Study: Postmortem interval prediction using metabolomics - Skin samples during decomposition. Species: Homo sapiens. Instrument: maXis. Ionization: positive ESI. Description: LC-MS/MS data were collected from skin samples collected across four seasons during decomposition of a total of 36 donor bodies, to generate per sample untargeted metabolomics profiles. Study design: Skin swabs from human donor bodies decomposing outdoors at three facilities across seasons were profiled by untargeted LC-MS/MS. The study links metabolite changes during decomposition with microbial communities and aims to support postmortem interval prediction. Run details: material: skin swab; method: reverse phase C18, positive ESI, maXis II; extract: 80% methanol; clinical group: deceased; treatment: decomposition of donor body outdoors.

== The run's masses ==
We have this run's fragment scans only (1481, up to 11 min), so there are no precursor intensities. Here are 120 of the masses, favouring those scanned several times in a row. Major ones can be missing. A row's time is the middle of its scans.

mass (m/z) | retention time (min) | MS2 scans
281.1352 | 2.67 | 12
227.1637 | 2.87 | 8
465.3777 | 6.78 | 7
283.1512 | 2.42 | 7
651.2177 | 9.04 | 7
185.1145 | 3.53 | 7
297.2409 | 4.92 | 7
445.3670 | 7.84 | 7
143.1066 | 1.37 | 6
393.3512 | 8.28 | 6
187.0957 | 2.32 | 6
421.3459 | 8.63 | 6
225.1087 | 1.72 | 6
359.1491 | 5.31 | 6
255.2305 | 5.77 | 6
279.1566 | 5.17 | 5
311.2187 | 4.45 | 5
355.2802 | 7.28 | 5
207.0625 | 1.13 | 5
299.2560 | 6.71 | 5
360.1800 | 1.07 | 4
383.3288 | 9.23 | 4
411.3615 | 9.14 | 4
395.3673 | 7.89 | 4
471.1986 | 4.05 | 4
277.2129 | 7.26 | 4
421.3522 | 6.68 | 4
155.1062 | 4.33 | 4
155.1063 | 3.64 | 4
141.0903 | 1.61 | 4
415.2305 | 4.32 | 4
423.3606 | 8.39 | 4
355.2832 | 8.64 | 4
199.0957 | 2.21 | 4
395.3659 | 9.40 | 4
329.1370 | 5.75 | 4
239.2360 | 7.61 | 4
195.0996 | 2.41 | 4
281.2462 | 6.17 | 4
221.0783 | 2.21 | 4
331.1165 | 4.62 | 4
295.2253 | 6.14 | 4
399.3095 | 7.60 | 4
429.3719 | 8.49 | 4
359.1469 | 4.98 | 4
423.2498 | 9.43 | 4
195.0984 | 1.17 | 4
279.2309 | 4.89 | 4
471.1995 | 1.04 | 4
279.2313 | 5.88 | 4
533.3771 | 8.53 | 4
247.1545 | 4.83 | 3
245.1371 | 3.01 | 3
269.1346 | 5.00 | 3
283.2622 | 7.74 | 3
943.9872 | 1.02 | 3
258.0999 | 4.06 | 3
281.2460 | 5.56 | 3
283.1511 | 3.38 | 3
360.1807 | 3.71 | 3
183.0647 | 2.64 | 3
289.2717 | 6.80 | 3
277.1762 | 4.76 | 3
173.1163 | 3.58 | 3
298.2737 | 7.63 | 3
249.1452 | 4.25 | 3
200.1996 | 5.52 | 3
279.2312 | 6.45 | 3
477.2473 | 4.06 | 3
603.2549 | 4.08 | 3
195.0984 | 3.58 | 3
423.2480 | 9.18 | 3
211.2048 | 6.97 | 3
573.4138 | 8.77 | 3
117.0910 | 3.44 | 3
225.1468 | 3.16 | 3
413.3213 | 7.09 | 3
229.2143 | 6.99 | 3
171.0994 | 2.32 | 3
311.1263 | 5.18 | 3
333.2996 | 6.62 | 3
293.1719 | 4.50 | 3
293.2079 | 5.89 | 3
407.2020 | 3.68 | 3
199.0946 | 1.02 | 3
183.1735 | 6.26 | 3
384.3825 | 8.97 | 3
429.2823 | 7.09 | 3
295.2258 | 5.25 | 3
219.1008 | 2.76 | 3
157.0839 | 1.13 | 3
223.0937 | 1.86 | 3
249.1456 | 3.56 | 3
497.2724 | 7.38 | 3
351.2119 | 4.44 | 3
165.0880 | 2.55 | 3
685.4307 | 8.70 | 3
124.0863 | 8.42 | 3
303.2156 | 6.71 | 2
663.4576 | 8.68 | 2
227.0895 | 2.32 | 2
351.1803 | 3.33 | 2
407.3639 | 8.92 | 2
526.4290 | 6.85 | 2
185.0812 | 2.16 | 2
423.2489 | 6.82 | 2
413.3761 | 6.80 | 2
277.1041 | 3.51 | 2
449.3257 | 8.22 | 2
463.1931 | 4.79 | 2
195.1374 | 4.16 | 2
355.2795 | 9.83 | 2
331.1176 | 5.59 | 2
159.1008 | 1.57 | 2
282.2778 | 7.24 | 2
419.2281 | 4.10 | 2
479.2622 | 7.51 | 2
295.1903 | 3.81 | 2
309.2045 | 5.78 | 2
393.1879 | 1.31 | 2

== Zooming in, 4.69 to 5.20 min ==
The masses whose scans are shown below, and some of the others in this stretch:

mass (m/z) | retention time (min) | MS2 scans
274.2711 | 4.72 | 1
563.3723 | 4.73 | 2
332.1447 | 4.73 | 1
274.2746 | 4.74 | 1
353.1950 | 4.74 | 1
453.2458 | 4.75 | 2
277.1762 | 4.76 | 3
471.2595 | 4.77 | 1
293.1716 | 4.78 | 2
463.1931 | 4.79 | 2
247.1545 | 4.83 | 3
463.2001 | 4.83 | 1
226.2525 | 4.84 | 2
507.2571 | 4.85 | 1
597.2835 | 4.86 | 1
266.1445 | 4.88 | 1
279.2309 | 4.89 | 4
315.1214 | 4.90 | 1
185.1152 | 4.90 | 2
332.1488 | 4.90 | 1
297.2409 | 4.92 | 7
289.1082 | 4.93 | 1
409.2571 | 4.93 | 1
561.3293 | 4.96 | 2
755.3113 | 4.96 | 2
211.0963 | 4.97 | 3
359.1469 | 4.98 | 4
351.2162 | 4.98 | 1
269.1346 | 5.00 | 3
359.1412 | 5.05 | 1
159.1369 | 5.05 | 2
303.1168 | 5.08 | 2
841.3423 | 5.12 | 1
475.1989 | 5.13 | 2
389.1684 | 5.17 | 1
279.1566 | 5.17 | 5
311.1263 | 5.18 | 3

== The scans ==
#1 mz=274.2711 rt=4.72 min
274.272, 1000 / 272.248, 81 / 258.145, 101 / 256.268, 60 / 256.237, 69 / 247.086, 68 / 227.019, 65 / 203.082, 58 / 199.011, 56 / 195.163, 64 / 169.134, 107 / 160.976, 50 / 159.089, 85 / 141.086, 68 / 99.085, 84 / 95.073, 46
Ion formula probably C16H36NO2+. A better scan would help confirm this.

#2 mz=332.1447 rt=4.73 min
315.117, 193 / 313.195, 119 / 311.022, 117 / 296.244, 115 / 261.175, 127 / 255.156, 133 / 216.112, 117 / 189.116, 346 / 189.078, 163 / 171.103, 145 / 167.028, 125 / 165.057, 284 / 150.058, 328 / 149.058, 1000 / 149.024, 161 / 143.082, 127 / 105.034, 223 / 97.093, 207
Ion formula probably C18H22NO5+. A better scan would help confirm this. Much of the strong signal is not assigned to this ion.

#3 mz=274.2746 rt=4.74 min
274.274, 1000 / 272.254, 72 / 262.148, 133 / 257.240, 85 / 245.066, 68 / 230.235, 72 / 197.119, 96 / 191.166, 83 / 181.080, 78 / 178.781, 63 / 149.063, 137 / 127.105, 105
Ion formula probably C16H36NO2+. A better scan would help confirm this.

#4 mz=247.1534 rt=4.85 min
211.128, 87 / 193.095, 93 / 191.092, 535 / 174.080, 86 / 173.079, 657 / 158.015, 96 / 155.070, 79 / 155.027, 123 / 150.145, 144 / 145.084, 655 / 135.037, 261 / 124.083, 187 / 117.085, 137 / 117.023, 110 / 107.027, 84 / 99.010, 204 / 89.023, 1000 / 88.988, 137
Ion formula probably C12H23O5+. Estimated probability 0.54.
Peak formulas, by exact mass:
- 88.988 C2HO4+
- 89.023 C3H5O3+
- 173.079 C8H13O4+ (loss of C4H10O)
- 191.092 C8H15O5+ (loss of C4H8)
Ranked candidates for C12H22O5 [M+H]+:
- butyl 2-(2-butoxy-2-oxoethoxy)acetate, CCCCOC(=O)COCC(=O)OCCCC: 37%
- dibutyl (s)-malate, CCCCOC(=O)CC(O)C(=O)OCCCC: 7%
- not listed: 56%

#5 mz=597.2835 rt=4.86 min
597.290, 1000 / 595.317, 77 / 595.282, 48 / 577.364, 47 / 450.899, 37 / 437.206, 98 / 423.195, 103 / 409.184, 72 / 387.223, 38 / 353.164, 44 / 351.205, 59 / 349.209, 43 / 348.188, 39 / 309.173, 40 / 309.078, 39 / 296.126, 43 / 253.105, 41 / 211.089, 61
Ion formula probably C28H46NaO12+.
Peak formulas, by exact mass:
- 309.173 C17H25O5+
- 351.205 C16H31O8+
- 353.164 C18H25O7+
- 387.223 C16H35O10+
- 423.195 C20H32NaO8+
- 437.206 C19H33O11+
- 597.290 C28H46NaO12+ (precursor)

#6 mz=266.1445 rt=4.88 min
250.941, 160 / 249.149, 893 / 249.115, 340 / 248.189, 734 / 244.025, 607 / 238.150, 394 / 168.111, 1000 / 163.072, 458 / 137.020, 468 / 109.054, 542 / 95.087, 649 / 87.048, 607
Mass differences fit CO to 238.150. Small ions: 95.087 C7H11+. No formula scored well. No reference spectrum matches.

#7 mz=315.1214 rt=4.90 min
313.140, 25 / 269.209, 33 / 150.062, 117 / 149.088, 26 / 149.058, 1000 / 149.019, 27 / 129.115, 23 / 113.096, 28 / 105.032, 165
Likely Diethylene glycol dibenzoate, O=C(OCCOCCOC(=O)c1ccccc1)c1ccccc1 (C18H18O5, [M+H]+). A better scan would help confirm this. Estimated probability 0.84.
Peak formulas, by exact mass:
- 105.032 C7H5O+ benzoyl
- 149.058 C9H9O2+ (piece *CCOC(=O)c1ccccc1)
Ranked candidates for C18H18O5 [M+H]+:
- Diethylene glycol dibenzoate, O=C(OCCOCCOC(=O)c1ccccc1)c1ccccc1: 84%
- not listed: 16%

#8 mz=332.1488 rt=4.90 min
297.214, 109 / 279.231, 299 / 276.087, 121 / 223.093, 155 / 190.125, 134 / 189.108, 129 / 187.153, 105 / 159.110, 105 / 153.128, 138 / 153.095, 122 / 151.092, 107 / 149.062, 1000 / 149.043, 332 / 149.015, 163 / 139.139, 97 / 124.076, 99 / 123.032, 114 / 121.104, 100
Ion formula probably C18H22NO5+. Much of the strong signal is not assigned to this ion.

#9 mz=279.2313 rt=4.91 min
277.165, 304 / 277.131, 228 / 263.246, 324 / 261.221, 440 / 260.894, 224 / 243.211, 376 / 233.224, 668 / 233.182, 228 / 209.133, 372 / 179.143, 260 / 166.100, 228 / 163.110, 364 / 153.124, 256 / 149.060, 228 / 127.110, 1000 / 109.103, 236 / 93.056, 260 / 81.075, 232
Mass differences fit H2O to 261.221, 2 H2O to 243.211. No formula scored well. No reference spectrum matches.

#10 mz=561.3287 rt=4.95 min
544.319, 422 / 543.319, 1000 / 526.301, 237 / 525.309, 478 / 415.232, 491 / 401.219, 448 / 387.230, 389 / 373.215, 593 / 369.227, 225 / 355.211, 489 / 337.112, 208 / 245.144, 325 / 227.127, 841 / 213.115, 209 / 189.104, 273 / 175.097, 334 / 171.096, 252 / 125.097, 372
Ion formula probably C28H49O11+.
Peak formulas, by exact mass:
- 125.097 C8H13O+
- 175.097 C8H15O4+
- 227.127 C12H19O4+
- 337.112 C13H21O10+
- 355.211 C19H31O6+
- 369.227 C20H33O6+
- 401.219 C20H33O8+
- 415.232 C21H35O8+
- 525.309 C28H45O9+ (loss of 2 H2O)
- 543.319 C28H47O10+ (loss of H2O)

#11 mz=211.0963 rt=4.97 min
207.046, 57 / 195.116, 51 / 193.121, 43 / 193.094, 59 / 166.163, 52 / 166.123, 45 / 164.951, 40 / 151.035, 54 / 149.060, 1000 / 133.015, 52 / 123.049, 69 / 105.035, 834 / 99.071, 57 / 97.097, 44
Likely 2-(2-Hydroxyethoxy)ethyl benzoate, O=C(OCCOCCO)c1ccccc1 (C11H14O4, [M+H]+). Estimated probability 0.77. Class: Benzene and substituted derivatives. A better scan would help confirm this.
Peak formulas, by exact mass:
- 105.035 C7H5O+ benzoyl
- 149.060 C9H9O2+ (piece *CCOC(=O)c1ccccc1)
Ranked candidates for C11H14O4 [M+H]+:
- 2-(2-Hydroxyethoxy)ethyl benzoate, O=C(OCCOCCO)c1ccccc1: 77%
- not listed: 23%

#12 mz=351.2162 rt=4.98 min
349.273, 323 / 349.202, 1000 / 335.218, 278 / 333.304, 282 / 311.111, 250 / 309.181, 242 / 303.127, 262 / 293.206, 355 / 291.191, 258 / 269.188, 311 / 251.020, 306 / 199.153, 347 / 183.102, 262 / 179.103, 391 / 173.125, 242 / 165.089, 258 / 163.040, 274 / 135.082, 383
No formula scored well. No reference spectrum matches.

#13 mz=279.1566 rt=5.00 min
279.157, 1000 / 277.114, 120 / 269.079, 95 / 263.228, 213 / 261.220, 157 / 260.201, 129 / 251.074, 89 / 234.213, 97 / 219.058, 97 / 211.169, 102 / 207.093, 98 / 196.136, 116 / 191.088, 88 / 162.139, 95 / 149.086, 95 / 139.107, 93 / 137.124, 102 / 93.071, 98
Small ions: 93.071 C7H9+. No formula scored well. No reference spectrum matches.

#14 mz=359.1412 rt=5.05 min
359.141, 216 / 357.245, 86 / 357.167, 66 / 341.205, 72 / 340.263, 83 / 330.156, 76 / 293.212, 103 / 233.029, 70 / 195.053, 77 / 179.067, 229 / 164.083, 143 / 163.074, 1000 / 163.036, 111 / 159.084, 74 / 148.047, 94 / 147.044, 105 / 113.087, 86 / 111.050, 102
Ion formula probably C19H23N2O3S+. Estimated probability 0.57.
Peak formulas, by exact mass:
- 147.044 C9H7O2+
- 159.084 C8H15OS+
- 163.074 C10H11O2+
- 195.053 C12H7N2O+
- 233.029 C12H9O3S+
- 359.141 C19H23N2O3S+ (precursor)

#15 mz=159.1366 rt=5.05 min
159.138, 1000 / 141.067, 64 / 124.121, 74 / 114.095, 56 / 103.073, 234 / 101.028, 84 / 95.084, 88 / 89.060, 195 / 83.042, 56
Ion formula probably C9H19O2+.

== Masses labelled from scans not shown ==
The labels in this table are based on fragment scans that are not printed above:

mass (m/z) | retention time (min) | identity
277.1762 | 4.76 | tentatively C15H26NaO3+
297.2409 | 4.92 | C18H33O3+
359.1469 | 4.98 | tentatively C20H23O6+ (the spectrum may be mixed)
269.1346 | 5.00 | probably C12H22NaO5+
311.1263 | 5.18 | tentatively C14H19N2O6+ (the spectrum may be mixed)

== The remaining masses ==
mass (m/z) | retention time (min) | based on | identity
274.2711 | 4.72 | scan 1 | tentatively C16H36NO2+
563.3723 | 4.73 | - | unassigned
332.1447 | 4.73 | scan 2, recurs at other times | tentatively C18H22NO5+ (the spectrum may be mixed) (perhaps background, or a peak's tail)
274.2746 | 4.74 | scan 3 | tentatively C16H36NO2+
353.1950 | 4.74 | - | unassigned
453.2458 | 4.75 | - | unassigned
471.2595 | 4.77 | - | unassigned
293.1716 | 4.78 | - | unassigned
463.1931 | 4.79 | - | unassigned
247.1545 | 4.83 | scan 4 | tentatively C12H23O5+
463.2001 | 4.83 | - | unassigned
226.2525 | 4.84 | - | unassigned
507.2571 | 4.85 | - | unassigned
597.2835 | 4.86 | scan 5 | tentatively C28H46NaO12+
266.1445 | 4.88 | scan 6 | unassigned
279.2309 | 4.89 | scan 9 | unassigned
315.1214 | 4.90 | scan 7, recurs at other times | likely Diethylene glycol dibenzoate, C18H18O5 [M+H]+, usually a lab contaminant (perhaps background, or a peak's tail)
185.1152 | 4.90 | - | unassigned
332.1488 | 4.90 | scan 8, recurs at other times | tentatively C18H22NO5+ (the spectrum may be mixed) (perhaps background, or a peak's tail)
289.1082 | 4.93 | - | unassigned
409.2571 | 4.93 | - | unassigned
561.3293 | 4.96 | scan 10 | tentatively C28H49O11+
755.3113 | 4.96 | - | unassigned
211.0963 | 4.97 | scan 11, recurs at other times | likely 2-(2-Hydroxyethoxy)ethyl benzoate, C11H14O4 [M+H]+, usually a lab contaminant (perhaps background, or a peak's tail)
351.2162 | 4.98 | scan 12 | unassigned
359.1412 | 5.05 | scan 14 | tentatively C19H23N2O3S+
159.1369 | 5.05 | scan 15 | tentatively C9H19O2+
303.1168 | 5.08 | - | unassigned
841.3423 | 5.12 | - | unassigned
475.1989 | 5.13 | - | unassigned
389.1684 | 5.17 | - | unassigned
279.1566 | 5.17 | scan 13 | unassigned